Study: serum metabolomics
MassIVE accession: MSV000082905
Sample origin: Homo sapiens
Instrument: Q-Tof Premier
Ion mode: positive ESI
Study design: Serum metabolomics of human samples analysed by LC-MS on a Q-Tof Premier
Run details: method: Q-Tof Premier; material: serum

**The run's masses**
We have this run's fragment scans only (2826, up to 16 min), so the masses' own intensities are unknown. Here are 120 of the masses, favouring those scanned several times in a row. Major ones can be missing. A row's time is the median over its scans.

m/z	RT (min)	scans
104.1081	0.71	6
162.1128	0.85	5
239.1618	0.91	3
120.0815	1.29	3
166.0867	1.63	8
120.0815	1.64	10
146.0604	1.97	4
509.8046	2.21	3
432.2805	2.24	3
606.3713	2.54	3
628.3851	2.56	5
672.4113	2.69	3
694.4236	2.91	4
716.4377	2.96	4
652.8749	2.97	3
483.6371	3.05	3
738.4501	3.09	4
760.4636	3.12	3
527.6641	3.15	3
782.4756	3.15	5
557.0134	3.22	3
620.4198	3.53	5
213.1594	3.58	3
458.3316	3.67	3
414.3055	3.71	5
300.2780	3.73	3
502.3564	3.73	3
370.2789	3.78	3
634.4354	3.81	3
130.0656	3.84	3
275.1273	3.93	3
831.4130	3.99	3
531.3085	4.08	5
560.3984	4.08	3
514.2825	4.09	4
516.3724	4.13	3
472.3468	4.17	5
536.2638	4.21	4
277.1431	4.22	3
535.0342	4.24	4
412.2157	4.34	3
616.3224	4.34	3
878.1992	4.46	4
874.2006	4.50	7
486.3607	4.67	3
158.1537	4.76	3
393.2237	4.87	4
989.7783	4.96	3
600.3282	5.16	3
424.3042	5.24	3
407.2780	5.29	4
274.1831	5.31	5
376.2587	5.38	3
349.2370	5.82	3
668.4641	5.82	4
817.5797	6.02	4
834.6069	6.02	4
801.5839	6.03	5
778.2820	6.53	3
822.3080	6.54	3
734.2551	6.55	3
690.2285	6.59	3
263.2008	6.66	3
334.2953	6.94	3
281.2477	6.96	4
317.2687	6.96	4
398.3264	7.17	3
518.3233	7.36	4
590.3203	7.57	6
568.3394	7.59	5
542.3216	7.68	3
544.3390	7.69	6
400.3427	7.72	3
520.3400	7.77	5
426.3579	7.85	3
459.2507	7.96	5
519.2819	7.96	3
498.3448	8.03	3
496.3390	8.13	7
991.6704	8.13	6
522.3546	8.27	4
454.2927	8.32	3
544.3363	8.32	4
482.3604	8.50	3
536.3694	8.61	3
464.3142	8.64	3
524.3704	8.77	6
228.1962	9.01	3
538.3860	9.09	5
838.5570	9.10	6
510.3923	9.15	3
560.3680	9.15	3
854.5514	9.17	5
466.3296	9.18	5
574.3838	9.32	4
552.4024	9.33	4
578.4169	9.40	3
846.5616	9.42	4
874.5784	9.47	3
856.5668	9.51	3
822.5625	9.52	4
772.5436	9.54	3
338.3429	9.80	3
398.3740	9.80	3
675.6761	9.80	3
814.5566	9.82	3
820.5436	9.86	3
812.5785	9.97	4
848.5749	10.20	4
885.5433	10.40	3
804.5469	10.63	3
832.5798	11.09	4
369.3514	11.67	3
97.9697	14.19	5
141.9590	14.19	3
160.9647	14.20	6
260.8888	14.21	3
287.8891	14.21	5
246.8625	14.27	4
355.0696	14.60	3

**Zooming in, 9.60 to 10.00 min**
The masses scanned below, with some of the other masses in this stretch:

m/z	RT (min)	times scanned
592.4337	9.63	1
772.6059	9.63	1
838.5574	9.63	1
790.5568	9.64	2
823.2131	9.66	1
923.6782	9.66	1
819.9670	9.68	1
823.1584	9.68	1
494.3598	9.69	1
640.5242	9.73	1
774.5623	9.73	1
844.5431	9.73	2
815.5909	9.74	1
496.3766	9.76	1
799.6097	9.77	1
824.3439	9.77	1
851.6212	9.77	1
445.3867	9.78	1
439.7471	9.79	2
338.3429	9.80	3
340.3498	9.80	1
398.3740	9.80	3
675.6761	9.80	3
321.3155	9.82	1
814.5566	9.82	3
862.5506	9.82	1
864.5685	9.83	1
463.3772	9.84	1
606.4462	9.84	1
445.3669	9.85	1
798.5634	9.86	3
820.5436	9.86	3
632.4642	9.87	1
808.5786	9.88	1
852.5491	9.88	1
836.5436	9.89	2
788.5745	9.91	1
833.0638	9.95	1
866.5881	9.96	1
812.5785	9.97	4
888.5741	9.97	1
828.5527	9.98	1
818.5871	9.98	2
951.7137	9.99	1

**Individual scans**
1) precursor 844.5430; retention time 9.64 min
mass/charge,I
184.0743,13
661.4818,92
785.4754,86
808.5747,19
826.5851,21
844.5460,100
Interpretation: Likely the lipid PC 38:6;O (C46H80NO9P, [M+Na]+). Confidence 0.78.
Peak assignments: 785.4754: C43H71NaO9P+ (loss of C3H9N); 844.5460: C46H80NNaO9P+ precursor

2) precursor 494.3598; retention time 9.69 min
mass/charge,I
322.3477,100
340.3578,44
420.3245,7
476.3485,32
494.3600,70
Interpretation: Lipid LPE O-20:1 (C25H52NO6P, [M+H]+); chains and positions are not fixed. Confidence 0.91.
Peak assignments: 322.3477: C22H44N+ (loss of C3H9O6P); 340.3578: C22H46NO+ (loss of C3H7O5P); 420.3245: C22H47NO4P+ (loss of C3H6O2); 476.3485: C25H51NO5P+ (loss of H2O); 494.3600: C25H53NO6P+ precursor

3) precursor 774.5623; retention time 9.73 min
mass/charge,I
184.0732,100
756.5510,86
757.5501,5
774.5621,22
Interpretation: Likely formula C42H80NO9P ([M+H]+, ion C42H81NO9P+). Confidence 0.79. Likely class: Glycerophospholipids.
Peak assignments: 184.0732: C5H15NO4P+; 756.5510: C42H79NO8P+ (loss of H2O); 774.5621: C42H81NO9P+ precursor

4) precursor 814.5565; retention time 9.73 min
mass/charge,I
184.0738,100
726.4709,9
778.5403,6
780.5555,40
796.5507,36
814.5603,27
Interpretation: Best ion formula, uncertain: C44H81NO10P+. Confidence 0.83. Likely class: Glycerophospholipids.
Peak assignments: 184.0738: C5H15NO4P+; 726.4709: C39H69NO9P+ (loss of C5H12O); 778.5403: C44H77NO8P+ (loss of 2 H2O); 796.5507: C44H79NO9P+ (loss of H2O); 814.5603: C44H81NO10P+ precursor

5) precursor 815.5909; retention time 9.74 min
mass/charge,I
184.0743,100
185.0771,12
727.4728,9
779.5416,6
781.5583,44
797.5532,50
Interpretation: Likely formula C44H80NO9P ([M+NH4]+, ion C44H84N2O9P+). Confidence 0.81.
Peak assignments: 184.0743: C5H15NO4P+; 781.5583: C43H78N2O8P+

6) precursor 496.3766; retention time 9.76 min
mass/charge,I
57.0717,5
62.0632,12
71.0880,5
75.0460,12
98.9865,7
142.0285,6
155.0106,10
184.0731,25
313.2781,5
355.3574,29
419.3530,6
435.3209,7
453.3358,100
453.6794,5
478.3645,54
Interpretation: Composition C25H55NO6P+; not identified further. Confidence 1.00. Likely class: Glycerophospholipids.
Peak assignments: 155.0106: C3H8O5P+; 184.0731: C5H15NO4P+; 355.3574: C23H47O2+ (loss of C2H8NO4P); 453.3358: C23H50O6P+ (loss of C2H5N); 478.3645: C25H53NO5P+ (loss of H2O)

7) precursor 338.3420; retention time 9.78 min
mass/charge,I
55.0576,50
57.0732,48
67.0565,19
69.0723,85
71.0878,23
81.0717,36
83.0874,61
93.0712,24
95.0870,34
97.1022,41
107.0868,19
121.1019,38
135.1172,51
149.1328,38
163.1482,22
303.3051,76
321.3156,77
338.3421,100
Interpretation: Composition C22H44NO+; not identified further. Confidence 1.00.
Peak assignments: 93.0712: C7H9+; 95.0870: C7H11+; 97.1022: C7H13+; 107.0868: C8H11+; 121.1019: C9H13+; 135.1172: C10H15+; 149.1328: C11H17+; 163.1482: C12H19+; 303.3051: C22H39+ (loss of H2O + NH3); 321.3156: C22H41O+ (loss of NH3); 338.3421: C22H44NO+ precursor

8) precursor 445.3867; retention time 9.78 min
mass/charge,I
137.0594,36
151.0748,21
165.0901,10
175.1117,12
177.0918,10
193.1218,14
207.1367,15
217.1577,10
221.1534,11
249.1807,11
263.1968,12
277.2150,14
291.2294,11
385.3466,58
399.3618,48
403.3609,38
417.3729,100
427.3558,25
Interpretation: Unknown.

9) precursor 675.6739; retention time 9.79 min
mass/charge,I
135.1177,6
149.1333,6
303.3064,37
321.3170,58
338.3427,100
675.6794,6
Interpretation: Composition C44H87N2O2+; not identified further. Confidence 0.98.
Peak assignments: 135.1177: C10H15+; 149.1333: C11H17+; 303.3064: C22H39+; 321.3170: C22H41O+; 338.3427: C22H44NO+; 675.6794: C44H87N2O2+ precursor

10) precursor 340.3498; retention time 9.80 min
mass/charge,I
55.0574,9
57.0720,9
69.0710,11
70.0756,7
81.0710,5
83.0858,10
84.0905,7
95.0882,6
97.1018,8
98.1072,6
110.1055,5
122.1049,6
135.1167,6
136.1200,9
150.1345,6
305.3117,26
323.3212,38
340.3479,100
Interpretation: Small ions: 97.1018 C7H13+, 83.0858 C6H11+, 81.0710 C6H9+, 69.0710 C5H9+.

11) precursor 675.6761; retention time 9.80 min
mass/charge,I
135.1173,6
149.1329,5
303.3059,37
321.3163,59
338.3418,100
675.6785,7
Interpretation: Composition C44H87N2O2+; not identified further. Confidence 0.98.
Peak assignments: 135.1173: C10H15+; 149.1329: C11H17+; 303.3059: C22H39+; 321.3163: C22H41O+; 338.3418: C22H44NO+; 675.6785: C44H87N2O2+ precursor

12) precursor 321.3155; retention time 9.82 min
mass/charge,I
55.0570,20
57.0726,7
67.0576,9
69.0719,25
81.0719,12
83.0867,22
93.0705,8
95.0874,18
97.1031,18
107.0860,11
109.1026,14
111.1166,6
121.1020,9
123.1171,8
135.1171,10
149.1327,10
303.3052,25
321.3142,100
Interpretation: Likely formula C22H42O2 ([M+H-H2O]+, ion C22H41O+). Confidence 0.88. Likely class: Fatty Acyls.
Peak assignments: 83.0867: C6H11+; 93.0705: C7H9+; 107.0860: C8H11+; 109.1026: C8H13+; 111.1166: C8H15+; 121.1020: C9H13+; 123.1171: C9H15+ (loss of C13H26O); 135.1171: C10H15+ (loss of C12H26O); 149.1327: C11H17+ (loss of C11H24O); 303.3052: C22H39+ (loss of H2O); 321.3142: C22H41O+ precursor

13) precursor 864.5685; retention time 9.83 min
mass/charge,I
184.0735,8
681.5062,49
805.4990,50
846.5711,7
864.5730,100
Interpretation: Best ion formula, uncertain: C46H84NNaO10P+. Confidence 0.55.
Peak assignments: 805.4990: C43H75NaO10P+ (loss of C3H9N); 846.5711: C46H82NNaO9P+ (loss of H2O); 864.5730: C46H84NNaO10P+ precursor

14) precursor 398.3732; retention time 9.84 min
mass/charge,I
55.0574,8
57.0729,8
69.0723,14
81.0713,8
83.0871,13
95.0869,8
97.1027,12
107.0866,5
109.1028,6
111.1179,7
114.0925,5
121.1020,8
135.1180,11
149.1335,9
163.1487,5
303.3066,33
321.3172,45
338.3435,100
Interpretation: Small ions: 163.1487 C12H19+, 149.1335 C11H17+, 135.1180 C10H15+, 121.1020 C9H13+, 111.1179 C8H15+, 109.1028 C8H13+, 107.0866 C8H11+, 97.1027 C7H13+, 95.0869 C7H11+, 83.0871 C6H11+, 81.0713 C6H9+. Candidate ion formulas, none certain: C23H48N3O2+ 0.28.

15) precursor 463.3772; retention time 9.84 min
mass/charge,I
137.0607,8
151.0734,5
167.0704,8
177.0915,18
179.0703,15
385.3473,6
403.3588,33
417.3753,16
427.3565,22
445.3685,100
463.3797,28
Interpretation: Likely formula C29H50O4 ([M+H]+, ion C29H51O4+). Confidence 0.85.
Chance of each structure for C29H50O4 [M+H]+: CC1=C(C)C(=O)C2(CCC(C)(O)CCCC(C)CCCC(C)CCCC(C)C)OC2(C)C1=O: 0.12; Alpha-Tocospiro A, CC(=O)C1(O)C(C)=C(C)C(=O)C12CCC(C)(CCCC(C)CCCC(C)CCCC(C)C)O2: 0.11; CC1=C(CCC(C)(O)CCCC(C)CCCC(C)CCCC(C)C)C(=O)C2(C)OC2(C)C1=O: 0.11; CC(=O)C12OC(C)(CCCC(C)CCCC(C)CCCC(C)C)CCC1(O)C(=O)C(C)=C2C: 0.05; CC1=C2CCC(C)(CCCC(C)CCCC(C)CCCC(C)C)OC23OC3(C)C(C)(O)C1=O: 0.03; other: 0.58
Peak assignments: 137.0607: C8H9O2+; 167.0704: C9H11O3+; 177.0915: C11H13O2+; 179.0703: C10H11O3+; 385.3473: C27H45O+ (loss of C2H6O3); 403.3588: C27H47O2+ (loss of C2H4O2); 417.3753: C28H49O2+ (loss of CH2O2); 427.3565: C29H47O2+ (loss of 2 H2O); 445.3685: C29H49O3+ (loss of H2O); 463.3797: C29H51O4+ precursor

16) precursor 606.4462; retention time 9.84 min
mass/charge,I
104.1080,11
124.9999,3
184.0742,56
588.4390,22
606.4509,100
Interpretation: Lipid: LPC 24:1 (C32H64NO7P, [M+H]+).
Peak assignments: 104.1080: C5H14NO+; 124.9999: C2H6O4P+; 184.0742: C5H15NO4P+; 588.4390: C32H63NO6P+ (loss of H2O); 606.4509: C32H65NO7P+ precursor

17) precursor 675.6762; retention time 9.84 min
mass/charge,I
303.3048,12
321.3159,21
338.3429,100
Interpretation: Composition C44H87N2O2+; not identified further. Confidence 0.98. Likely class: Fatty Acyls.
Peak assignments: 303.3048: C22H39+; 321.3159: C22H41O+; 338.3429: C22H44NO+

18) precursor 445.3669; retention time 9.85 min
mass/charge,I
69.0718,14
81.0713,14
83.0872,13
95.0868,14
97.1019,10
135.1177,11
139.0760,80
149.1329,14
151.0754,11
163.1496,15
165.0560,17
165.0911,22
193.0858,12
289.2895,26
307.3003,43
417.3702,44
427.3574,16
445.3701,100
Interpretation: Composition C29H49O3+; not identified further. Confidence 0.98.
Chance of each structure for C29H48O3 [M+H]+: CC(=CCC1=C(C)C(=O)C2(C)OC2(C)C1=O)CCCC(C)CCCC(C)CCCC(C)C: 0.07; Cc1c(C)c2c(c(C=O)c1O)CCC(C)(CCCC(C)CCCC(C)CCCC(C)C)O2: 0.04; other: 0.89
Peak assignments: 81.0713: C6H9+; 83.0872: C6H11+; 95.0868: C7H11+; 97.1019: C7H13+; 135.1177: C10H15+; 139.0760: C8H11O2+; 149.1329: C11H17+; 151.0754: C9H11O2+; 163.1496: C12H19+; 165.0560: C9H9O3+; 165.0911: C10H13O2+; 193.0858: C11H13O3+; 289.2895: C21H37+ (loss of C8H12O3); 307.3003: C21H39O+ (loss of C8H10O2); 427.3574: C29H47O2+ (loss of H2O); 445.3701: C29H49O3+ precursor

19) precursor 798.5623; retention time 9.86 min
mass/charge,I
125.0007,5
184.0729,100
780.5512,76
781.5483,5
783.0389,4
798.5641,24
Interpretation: Likely the lipid PC 36:4;O (C44H80NO9P, [M+H]+). This scan alone may not settle the call. Confidence 0.85.
Peak assignments: 125.0007: C2H6O4P+; 184.0729: C5H15NO4P+; 780.5512: C44H79NO8P+ (loss of H2O); 798.5641: C44H81NO9P+ precursor

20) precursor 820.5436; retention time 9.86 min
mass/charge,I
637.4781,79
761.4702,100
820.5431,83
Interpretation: Comes out with scan 19, and together they fit one molecule, C44H80NO9P, as [M+H]+ there and [M+Na]+ here. The ion is then C44H80NNaO9P+.
Peak assignments: 761.4702: C41H71NaO9P+ (loss of C3H9N); 820.5431: C44H80NNaO9P+ precursor

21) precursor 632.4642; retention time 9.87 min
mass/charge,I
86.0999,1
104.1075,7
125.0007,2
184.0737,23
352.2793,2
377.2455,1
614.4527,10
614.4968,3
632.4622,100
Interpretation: Tentatively the lipid LPC 26:2 (C34H66NO7P, [M+H]+). Confidence 0.67.
Peak assignments: 104.1075: C5H14NO+; 125.0007: C2H6O4P+; 184.0737: C5H15NO4P+; 377.2455: C19H38O5P+; 614.4527: C34H65NO6P+ (loss of H2O); 632.4622: C34H67NO7P+ precursor

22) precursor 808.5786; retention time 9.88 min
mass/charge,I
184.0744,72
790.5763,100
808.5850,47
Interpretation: Likely formula C46H82NO8P ([M+H]+, ion C46H83NO8P+). Confidence 0.93.
Peak assignments: 184.0744: C5H15NO4P+; 790.5763: C46H81NO7P+ (loss of H2O); 808.5850: C46H83NO8P+ precursor

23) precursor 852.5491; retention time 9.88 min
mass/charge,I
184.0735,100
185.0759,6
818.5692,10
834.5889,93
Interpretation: Appears at about the same time as scan 22, and together they fit one molecule, C46H82NO8P, as [M+H]+ there and [M+2Na-H]+ here. From this scan alone: [M+H]+ of PC 42:11, C50H78NO8P (rule-based lipid annotation).
Peak assignments: 184.0735: C5H15NO4P+

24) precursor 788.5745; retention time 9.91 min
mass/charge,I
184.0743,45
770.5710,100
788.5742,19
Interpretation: Likely formula C43H82NO9P ([M+H]+, ion C43H83NO9P+). Confidence 0.79.
Peak assignments: 184.0743: C5H15NO4P+; 770.5710: C43H81NO8P+ (loss of H2O); 788.5742: C43H83NO9P+ precursor

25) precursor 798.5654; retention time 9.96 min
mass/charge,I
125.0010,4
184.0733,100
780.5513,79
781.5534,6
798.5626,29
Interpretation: Lipid PC 36:4;O (C44H80NO9P, [M+H]+); chains and positions are not fixed. Confidence 0.93.
Peak assignments: 125.0010: C2H6O4P+; 184.0733: C5H15NO4P+; 780.5513: C44H79NO8P+ (loss of H2O); 798.5626: C44H81NO9P+ precursor

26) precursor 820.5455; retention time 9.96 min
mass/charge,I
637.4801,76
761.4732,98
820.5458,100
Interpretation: Elutes with scan 19, and together they fit one molecule, C44H80NO9P, as [M+H]+ there and [M+Na]+ here. That would make the ion C44H80NNaO9P+.
Peak assignments: 761.4732: C41H71NaO9P+ (loss of C3H9N); 820.5458: C44H80NNaO9P+ precursor

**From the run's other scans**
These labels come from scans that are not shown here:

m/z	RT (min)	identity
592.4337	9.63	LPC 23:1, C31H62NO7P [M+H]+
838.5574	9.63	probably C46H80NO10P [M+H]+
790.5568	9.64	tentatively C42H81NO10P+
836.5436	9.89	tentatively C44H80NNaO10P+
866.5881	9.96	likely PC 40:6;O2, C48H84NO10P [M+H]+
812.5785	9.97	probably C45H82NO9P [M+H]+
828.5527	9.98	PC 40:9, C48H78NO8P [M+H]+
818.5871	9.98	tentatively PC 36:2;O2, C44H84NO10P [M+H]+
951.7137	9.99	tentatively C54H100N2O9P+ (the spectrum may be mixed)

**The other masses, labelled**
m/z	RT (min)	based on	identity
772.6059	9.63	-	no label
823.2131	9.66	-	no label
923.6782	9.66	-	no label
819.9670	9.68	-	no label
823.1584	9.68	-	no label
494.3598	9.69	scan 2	LPE O-20:1, C25H52NO6P [M+H]+
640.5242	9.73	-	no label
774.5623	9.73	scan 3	probably C42H80NO9P [M+H]+
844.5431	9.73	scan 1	likely PC 38:6;O, C46H80NO9P [M+Na]+
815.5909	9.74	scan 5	probably C44H80NO9P [M+NH4]+
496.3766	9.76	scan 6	C25H55NO6P+
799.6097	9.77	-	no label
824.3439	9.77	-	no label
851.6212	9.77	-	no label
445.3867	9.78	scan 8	no label
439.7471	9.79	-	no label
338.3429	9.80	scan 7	C22H44NO+
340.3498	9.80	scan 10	no label
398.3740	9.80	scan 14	no label
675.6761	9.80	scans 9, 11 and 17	C44H87N2O2+
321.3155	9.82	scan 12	probably C22H42O2 [M+H-H2O]+
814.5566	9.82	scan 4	tentatively C44H81NO10P+
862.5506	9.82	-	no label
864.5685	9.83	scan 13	tentatively C46H84NNaO10P+
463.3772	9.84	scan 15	probably C29H50O4 [M+H]+
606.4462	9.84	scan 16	LPC 24:1, C32H64NO7P [M+H]+
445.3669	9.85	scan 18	C29H49O3+
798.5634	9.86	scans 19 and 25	likely PC 36:4;O, C44H80NO9P [M+H]+
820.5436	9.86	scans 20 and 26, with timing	probably [M+Na]+ of the molecule that gives 798.5634 (likely PC 36:4;O)
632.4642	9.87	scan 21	tentatively LPC 26:2, C34H66NO7P [M+H]+
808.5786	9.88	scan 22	probably C46H82NO8P [M+H]+
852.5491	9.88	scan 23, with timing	PC 42:11, C50H78NO8P [M+H]+, though it may just be [M+2Na-H]+ of the molecule that gives 808.5786 (C46H82NO8P)
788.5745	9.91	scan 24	probably C43H82NO9P [M+H]+
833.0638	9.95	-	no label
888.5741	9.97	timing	probably [M+Na]+ of the molecule that gives 866.5881 (likely PC 40:6;O2)

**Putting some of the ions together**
- At 9.86 min, 2 masses probably come from one molecule, likely PC 36:4;O (C44H80NO9P): 798.5634 [M+H]+ and 820.5436 [M+Na]+.
- At 9.96 min, 2 masses probably come from one molecule, likely PC 40:6;O2 (C48H84NO10P): 866.5881 [M+H]+ and 888.5741 [M+Na]+.